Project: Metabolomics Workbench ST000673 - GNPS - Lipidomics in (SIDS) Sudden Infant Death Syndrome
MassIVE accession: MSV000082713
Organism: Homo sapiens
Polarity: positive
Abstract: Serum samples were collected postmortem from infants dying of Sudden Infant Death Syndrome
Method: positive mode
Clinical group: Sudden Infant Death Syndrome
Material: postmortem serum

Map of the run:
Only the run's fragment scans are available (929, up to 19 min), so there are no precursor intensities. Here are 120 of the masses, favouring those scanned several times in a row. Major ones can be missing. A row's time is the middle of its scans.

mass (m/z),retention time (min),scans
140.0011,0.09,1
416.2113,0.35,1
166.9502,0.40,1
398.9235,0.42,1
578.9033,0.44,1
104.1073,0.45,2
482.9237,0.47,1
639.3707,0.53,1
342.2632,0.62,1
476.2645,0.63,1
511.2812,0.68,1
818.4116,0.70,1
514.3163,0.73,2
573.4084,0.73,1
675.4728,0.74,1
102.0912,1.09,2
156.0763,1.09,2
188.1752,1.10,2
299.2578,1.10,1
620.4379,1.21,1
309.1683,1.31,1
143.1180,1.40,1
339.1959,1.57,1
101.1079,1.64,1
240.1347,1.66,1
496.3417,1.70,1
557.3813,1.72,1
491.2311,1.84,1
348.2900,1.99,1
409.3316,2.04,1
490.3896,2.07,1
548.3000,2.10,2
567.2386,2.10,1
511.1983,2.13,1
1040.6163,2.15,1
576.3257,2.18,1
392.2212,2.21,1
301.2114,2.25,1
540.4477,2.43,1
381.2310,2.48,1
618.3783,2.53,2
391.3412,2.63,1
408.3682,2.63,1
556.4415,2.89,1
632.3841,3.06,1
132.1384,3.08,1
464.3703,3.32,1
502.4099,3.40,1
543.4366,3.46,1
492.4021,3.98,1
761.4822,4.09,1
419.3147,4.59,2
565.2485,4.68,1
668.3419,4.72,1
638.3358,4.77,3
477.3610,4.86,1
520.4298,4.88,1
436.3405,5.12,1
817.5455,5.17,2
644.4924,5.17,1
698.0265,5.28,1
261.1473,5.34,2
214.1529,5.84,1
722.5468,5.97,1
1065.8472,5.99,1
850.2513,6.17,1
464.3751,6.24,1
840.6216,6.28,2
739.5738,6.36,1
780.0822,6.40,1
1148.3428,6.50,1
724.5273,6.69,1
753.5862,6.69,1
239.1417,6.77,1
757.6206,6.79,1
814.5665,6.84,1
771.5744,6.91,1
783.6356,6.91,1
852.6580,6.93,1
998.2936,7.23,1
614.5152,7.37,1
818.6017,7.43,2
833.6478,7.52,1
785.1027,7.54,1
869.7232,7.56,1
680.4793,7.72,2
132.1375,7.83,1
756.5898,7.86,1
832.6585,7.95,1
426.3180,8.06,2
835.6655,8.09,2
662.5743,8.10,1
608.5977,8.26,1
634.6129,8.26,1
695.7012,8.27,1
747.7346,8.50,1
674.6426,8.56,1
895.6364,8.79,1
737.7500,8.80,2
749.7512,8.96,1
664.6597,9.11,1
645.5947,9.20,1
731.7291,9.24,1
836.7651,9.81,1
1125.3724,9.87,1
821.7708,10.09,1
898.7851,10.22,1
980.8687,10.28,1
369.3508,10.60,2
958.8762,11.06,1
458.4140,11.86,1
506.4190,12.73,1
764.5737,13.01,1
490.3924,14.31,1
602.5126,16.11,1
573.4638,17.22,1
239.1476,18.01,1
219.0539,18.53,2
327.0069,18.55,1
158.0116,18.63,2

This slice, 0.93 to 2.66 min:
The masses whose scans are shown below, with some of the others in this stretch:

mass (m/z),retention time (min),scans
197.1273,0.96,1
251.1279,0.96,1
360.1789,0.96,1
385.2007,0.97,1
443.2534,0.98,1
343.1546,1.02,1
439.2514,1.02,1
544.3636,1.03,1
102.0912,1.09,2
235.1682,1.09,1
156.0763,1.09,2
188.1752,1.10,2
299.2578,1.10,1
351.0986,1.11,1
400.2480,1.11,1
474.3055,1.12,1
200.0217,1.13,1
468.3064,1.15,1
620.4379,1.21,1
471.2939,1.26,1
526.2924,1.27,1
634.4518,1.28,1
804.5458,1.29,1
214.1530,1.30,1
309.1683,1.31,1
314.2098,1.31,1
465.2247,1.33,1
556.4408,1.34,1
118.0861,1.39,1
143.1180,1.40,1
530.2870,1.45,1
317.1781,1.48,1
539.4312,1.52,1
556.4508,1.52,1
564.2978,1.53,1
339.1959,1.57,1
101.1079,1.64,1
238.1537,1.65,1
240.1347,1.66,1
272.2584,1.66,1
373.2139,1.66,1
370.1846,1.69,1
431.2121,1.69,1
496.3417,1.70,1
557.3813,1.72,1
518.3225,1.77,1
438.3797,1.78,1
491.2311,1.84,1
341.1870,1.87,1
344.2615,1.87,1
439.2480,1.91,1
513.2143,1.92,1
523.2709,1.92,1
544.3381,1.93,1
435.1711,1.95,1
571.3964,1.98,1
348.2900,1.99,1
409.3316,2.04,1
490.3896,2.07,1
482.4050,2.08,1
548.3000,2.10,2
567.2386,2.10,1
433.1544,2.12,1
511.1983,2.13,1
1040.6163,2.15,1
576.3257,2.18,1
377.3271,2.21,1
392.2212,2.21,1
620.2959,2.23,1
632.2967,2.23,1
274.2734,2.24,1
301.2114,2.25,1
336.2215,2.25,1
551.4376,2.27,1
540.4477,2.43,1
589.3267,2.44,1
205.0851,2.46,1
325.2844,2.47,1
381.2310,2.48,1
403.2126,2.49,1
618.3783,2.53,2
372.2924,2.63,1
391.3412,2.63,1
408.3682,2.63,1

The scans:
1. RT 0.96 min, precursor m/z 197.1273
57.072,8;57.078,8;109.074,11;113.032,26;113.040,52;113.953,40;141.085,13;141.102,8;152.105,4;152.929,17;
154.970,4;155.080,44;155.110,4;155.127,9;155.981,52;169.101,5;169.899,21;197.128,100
Precursor loses C3H6 to 155.080. Tentative composition C10H17N2O2+. This spectrum alone may not be enough to confirm it.

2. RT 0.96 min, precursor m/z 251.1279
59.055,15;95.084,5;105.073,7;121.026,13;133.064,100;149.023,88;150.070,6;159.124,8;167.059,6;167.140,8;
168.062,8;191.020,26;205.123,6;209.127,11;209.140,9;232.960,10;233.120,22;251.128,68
Ion C14H19O4+, likely [M+H]+ of C14H18O4; structure open.

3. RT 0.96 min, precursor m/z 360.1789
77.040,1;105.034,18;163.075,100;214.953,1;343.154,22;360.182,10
Precursor loses NH3 to 343.154. Tentatively Di(propylene glycol) dibenzoate, CC(COCC(C)OC(=O)c1ccccc1)OC(=O)c1ccccc1 or a related isomer (C20H22O5, [M+NH4]+).
Candidates for C20H22O5 [M+NH4]+, with the chance of each: Di(propylene glycol) dibenzoate, CC(COCC(C)OC(=O)c1ccccc1)OC(=O)c1ccccc1 (0.40); 3-(3-benzoyloxypropoxy)propyl benzoate, O=C(OCCCOCCCOC(=O)c1ccccc1)c1ccccc1 (0.08); 2-(2-benzoyloxypropoxy)propyl benzoate, CC(COC(=O)c1ccccc1)OCC(C)OC(=O)c1ccccc1 (0.04); 2-(1-benzoyloxypropan-2-yloxy)propyl benzoate, CC(COC(=O)c1ccccc1)OC(C)COC(=O)c1ccccc1 (0.03); not listed (0.45)

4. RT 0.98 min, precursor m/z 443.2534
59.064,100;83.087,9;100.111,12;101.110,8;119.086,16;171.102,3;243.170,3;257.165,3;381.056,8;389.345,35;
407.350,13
Low-mass fragments fit 119.086 C9H11+, 100.111 C6H14N+. No confident formula. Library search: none.

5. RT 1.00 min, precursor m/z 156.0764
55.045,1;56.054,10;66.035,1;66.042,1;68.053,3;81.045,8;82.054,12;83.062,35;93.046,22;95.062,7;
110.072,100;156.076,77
Precursor loses CH2O2 to 110.072. Tentative composition C6H10N3O2+. This spectrum alone may not be enough to confirm it.
Candidates for C6H9N3O2 [M+H]+, with the chance of each: histidine, NC(Cc1c[nH]cn1)C(=O)O (0.50); not listed (0.50)

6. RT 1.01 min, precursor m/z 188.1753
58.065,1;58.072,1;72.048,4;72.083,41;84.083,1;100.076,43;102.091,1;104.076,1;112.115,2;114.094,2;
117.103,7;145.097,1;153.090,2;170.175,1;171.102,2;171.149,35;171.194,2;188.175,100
N1-Acetylspermidine, C9H21N3O, [M+H]+, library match (level 2). SMILES CC(=O)NCCCNCCCCN. Compound class: Organic acids and derivatives > Carboximidic acids and derivatives.

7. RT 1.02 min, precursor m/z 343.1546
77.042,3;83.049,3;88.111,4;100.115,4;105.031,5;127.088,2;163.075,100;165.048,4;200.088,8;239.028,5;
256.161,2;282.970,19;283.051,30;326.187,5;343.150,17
Comes out with scan 3, and together they fit one molecule, C20H22O5, as [M+NH4]+ there and [M+H]+ here. [M+H]+ of C20H22O5; best candidate, uncertain: Di(propylene glycol) dibenzoate, CC(COCC(C)OC(=O)c1ccccc1)OC(=O)c1ccccc1.
Candidates for C20H22O5 [M+H]+, with the chance of each: Di(propylene glycol) dibenzoate, CC(COCC(C)OC(=O)c1ccccc1)OC(=O)c1ccccc1 (0.60); 3-(2-benzoyloxypropoxy)propyl benzoate, CC(COCCCOC(=O)c1ccccc1)OC(=O)c1ccccc1 (0.12); 2-(2-benzoyloxypropoxy)propyl benzoate, CC(COC(=O)c1ccccc1)OCC(C)OC(=O)c1ccccc1 (0.06); not listed (0.22)

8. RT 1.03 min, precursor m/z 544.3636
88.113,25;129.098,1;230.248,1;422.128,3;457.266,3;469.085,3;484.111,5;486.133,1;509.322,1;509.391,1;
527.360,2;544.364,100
Low-mass fragments fit 88.113 C5H14N+. Ranked ion formulas (unconfirmed): C32H50NO6+ 0.09. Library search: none.

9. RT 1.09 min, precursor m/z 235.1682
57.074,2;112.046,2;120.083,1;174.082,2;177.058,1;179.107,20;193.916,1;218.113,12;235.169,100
Tentatively 3,5-Ditert-butyl-4-hydroxybenzaldehyde, CC(C)(C)c1cc(C=O)cc(C(C)(C)C)c1O or a related isomer (C15H22O2, [M+H]+).
Candidates for C15H22O2 [M+H]+, with the chance of each: 3,5-Ditert-butyl-4-hydroxybenzaldehyde, CC(C)(C)c1cc(C=O)cc(C(C)(C)C)c1O (0.43); 3,5-Di-tert-butylsalicylaldehyde, CC(C)(C)c1cc(C=O)c(O)c(C(C)(C)C)c1 (0.06); not listed (0.51)

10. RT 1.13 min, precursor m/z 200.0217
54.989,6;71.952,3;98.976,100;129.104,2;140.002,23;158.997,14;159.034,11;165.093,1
Reads as calcium adduct ion (CaC6H10NO4+).

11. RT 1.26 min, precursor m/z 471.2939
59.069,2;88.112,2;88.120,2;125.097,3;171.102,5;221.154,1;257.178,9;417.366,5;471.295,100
Low-mass fragments fit 171.102 C9H15O3+, 88.112 C5H14N+. No confident formula. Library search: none.

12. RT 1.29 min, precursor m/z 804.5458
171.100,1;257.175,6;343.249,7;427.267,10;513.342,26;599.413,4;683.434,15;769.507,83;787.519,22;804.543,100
Precursor loses NH3 to 787.519, H2O + NH3 to 769.507. No confident formula. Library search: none.

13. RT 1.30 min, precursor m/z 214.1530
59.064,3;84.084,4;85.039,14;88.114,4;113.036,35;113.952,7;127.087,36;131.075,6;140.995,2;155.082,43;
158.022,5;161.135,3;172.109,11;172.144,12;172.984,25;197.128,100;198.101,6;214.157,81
Precursor loses NH3 to 197.128. Tentative composition C10H20N3O2+.

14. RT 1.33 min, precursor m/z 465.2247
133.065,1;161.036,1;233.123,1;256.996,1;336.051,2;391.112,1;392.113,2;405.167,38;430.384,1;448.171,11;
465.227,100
Tentative composition C26H34NaO6+. This ion alone may not settle the call.

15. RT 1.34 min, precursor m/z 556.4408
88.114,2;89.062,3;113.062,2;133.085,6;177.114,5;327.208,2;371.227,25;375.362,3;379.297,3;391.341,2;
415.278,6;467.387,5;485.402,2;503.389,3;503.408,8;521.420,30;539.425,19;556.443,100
Tentative composition C28H62NO9+. This spectrum alone may not be enough to confirm it.

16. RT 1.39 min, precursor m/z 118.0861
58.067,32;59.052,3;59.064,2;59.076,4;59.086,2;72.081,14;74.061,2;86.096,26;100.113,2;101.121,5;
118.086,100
Precursor loses CH2O2 to 72.081. Ion formula C5H12NO2+; adduct and structure open.

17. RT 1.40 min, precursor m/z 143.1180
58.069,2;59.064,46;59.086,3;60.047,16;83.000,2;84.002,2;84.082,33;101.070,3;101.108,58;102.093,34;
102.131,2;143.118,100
Precursor loses C2H2O to 101.108. Tentative composition C7H15N2O+. This ion alone may not settle the call.

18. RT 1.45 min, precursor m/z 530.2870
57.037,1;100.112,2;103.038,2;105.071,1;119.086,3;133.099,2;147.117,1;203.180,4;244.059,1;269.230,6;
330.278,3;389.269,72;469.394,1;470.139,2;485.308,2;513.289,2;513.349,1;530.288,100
Ion formula C26H45NO8P+; adduct and structure open.

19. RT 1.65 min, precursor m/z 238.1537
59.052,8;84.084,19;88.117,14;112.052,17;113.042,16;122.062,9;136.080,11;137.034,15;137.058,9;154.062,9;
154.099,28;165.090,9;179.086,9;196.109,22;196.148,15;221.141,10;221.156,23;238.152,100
No confident formula. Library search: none.

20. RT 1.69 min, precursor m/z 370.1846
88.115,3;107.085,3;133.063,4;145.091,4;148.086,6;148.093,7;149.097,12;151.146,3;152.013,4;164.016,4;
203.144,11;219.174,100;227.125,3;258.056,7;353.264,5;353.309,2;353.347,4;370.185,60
Ion formula C22H28NO2S+; adduct and structure open. Class: Benzothiazoles.

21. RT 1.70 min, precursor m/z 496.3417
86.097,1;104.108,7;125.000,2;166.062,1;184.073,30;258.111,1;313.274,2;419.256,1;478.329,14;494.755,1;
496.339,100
LPC 16:0, C24H50NO7P, [M+H]+; lysophosphatidylcholine by its class-specific fragments. Branching and the place of the chain on the backbone are not determined.

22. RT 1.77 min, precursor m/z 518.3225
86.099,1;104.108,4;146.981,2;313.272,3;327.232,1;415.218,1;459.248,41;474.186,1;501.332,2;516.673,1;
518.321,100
Elutes with scan 21, and the two masses fit one molecule, C24H50NO7P, as [M+H]+ there and [M+Na]+ here. Fragment formulas: 459.248 C21H41NaO7P+, 313.272 C19H37O3+, 146.981 C2H5NaO4P+, 104.108 C5H14NO+. C24H50NO7P, [M+Na]+: LPC 16:0 or an isomer (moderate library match). Branching and the place of the chain on the backbone are not determined.

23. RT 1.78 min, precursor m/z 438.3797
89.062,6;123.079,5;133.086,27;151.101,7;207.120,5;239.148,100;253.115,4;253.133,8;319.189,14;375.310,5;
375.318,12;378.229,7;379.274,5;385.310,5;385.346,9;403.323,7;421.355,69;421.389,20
Precursor loses NH3 to 421.355. Low-mass fragments fit 133.086 C6H13O3+. No confident formula. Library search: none.

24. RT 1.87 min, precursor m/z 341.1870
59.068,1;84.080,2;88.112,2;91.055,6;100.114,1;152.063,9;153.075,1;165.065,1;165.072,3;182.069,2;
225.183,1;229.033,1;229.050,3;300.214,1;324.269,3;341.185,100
Low-mass fragments fit 91.055 C7H7+, 88.112 C5H14N+, 84.080 C5H10N+. No confident formula. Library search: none.

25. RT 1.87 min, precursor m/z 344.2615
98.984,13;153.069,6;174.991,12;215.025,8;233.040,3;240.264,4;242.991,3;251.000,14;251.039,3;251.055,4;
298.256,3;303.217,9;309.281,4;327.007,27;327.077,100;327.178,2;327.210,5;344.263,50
Tentative composition C19H38NO2S+. Some main peaks are unassigned, so the spectrum may be mixed.

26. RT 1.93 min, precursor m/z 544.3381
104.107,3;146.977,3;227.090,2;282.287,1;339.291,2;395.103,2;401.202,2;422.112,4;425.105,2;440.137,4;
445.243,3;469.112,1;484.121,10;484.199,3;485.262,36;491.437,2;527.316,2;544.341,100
Tentative composition C28H51NO7P+.

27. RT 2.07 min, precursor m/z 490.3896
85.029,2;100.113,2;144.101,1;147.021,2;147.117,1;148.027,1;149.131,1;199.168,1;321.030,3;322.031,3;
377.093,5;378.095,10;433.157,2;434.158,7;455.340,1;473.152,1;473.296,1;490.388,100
Low-mass fragments fit 147.117 C11H15+, 100.113 C6H14N+. No confident formula. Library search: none.

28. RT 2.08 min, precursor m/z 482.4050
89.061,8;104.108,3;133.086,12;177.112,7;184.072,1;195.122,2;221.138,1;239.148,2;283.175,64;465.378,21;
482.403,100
Assigned ions: 465.378 C25H53O7+, 283.175 C12H27O7+. Ion C25H56NO7+, likely [M+NH4]+ of C25H52O7; structure open.
Candidates for C25H52O7 [M+NH4]+, with the chance of each: CCCCCCCCCCCCCOCCOCCOCCOCCOCCOCCO (0.22); CCCCCCCCCCCC(C)OCCOCCOCCOCCOCCOCCO (in silico) (0.10); not listed (0.68)

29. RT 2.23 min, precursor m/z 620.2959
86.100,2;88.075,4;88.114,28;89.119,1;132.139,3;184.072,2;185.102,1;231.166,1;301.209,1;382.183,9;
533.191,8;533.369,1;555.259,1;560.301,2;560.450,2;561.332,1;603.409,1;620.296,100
Low-mass fragments fit 132.139 C7H18NO+, 88.075 C4H10NO+. No confident formula. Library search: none.

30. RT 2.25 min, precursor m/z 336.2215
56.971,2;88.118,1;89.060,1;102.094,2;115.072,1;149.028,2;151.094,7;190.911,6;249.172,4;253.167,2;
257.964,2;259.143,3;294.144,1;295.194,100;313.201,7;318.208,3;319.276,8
Ranked ion formulas (unconfirmed): C16H34NO4S+ 0.11. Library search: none.

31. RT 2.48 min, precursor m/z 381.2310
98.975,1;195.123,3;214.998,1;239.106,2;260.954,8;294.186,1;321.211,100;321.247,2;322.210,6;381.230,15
Precursor loses C2H4O2 to 321.211. Ranked ion formulas (unconfirmed): C18H37O6S+ 0.25. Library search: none.

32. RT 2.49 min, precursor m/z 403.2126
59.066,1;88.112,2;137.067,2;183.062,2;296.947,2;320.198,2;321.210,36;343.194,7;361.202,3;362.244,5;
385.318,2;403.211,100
Low-mass fragments fit 88.112 C5H14N+. Ranked ion formulas (unconfirmed): C24H27N4O2+ 0.18. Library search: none.

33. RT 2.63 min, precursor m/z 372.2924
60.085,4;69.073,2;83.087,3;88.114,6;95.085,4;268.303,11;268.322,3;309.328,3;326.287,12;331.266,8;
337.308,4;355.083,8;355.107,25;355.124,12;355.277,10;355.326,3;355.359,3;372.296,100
Precursor loses CH2O2 to 326.287. Low-mass fragments fit 95.085 C7H11+. No confident formula. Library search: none.

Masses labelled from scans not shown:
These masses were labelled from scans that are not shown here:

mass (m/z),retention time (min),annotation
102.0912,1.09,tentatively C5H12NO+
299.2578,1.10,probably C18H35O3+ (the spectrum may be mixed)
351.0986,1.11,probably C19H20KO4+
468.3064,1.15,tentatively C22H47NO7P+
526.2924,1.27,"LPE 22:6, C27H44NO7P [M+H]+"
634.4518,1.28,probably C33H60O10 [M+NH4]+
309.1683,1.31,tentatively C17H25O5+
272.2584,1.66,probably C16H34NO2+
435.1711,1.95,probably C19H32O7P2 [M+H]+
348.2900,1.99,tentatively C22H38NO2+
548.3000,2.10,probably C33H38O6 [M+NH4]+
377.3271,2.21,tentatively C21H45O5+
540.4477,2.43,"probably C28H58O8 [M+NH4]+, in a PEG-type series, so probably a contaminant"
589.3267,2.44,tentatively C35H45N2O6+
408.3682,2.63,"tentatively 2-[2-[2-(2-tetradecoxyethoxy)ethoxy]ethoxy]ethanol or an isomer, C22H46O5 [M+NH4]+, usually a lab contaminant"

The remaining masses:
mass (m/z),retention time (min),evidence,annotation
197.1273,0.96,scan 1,tentatively C10H17N2O2+
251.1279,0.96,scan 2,probably C14H18O4 [M+H]+
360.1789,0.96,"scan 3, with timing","probably [M+NH4]+ of the molecule that gives 343.1546 (tentatively Di(propylene glycol) dibenzoate), usually a lab contaminant"
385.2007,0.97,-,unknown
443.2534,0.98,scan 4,unknown
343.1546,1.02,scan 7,"tentatively Di(propylene glycol) dibenzoate, C20H22O5 [M+H]+, usually a lab contaminant"
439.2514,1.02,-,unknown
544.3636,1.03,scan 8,unknown
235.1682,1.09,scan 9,"tentatively 3,5-Ditert-butyl-4-hydroxybenzaldehyde or an isomer, C15H22O2 [M+H]+, usually a lab contaminant"
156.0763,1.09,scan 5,tentatively C6H10N3O2+
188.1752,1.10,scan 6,"putatively N1-Acetylspermidine, C9H21N3O [M+H]+"
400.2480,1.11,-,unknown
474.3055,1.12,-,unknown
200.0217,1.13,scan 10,probably a calcium adduct ion
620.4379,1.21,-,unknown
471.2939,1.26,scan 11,unknown
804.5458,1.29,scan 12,unknown
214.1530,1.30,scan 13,tentatively C10H20N3O2+
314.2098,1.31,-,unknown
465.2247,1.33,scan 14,tentatively C26H34NaO6+
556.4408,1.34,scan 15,tentatively C28H62NO9+
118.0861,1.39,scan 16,probably C5H12NO2+
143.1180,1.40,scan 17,tentatively C7H15N2O+
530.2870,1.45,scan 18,C26H45NO8P+
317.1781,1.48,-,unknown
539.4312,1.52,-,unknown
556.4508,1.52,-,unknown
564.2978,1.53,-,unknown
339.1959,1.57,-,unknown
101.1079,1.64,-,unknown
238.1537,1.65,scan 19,unknown
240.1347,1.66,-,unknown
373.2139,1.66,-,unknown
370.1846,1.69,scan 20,C22H28NO2S+
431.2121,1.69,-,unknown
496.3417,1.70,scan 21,"LPC 16:0, C24H50NO7P [M+H]+"
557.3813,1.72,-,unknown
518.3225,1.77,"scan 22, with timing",probably [M+Na]+ of the molecule that gives 496.3417 (LPC 16:0)
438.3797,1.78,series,"probably a PEG-type polymer or detergent, one of a series with steps of C2H4O"
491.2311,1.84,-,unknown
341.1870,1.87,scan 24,unknown
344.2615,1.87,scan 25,tentatively C19H38NO2S+ (the spectrum may be mixed)
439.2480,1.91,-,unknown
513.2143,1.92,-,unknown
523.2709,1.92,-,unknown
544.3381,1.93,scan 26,tentatively C28H51NO7P+
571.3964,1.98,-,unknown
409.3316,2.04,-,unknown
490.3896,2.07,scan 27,unknown
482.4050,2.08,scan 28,"probably C25H52O7 [M+NH4]+, in a PEG-type series, so probably a contaminant"
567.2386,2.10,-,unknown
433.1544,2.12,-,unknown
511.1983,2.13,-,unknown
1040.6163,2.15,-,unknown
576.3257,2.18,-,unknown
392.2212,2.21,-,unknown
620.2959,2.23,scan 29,unknown
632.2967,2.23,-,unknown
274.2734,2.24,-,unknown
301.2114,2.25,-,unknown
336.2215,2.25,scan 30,unknown
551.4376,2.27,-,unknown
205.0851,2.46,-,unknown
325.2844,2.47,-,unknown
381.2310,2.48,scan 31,unknown
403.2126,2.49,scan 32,unknown
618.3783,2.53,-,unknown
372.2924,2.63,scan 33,unknown
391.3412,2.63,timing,"probably [M+H]+ of the molecule that gives 408.3682 (C22H46O5), usually a lab contaminant"

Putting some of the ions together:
- At 1.02 min, 2 masses probably come from one molecule, tentatively Di(propylene glycol) dibenzoate (C20H22O5), usually a lab contaminant: 343.1546 [M+H]+ and 360.1789 [M+NH4]+.
- At 1.70 min, 2 masses probably come from one molecule, LPC 16:0 (C24H50NO7P): 496.3417 [M+H]+ and 518.3225 [M+Na]+.
- At 2.63 min, 2 masses probably come from one molecule, tentatively 2-[2-[2-(2-tetradecoxyethoxy)ethoxy]ethoxy]ethanol or an isomer (C22H46O5), usually a lab contaminant: 408.3682 [M+NH4]+ and 391.3412 [M+H]+.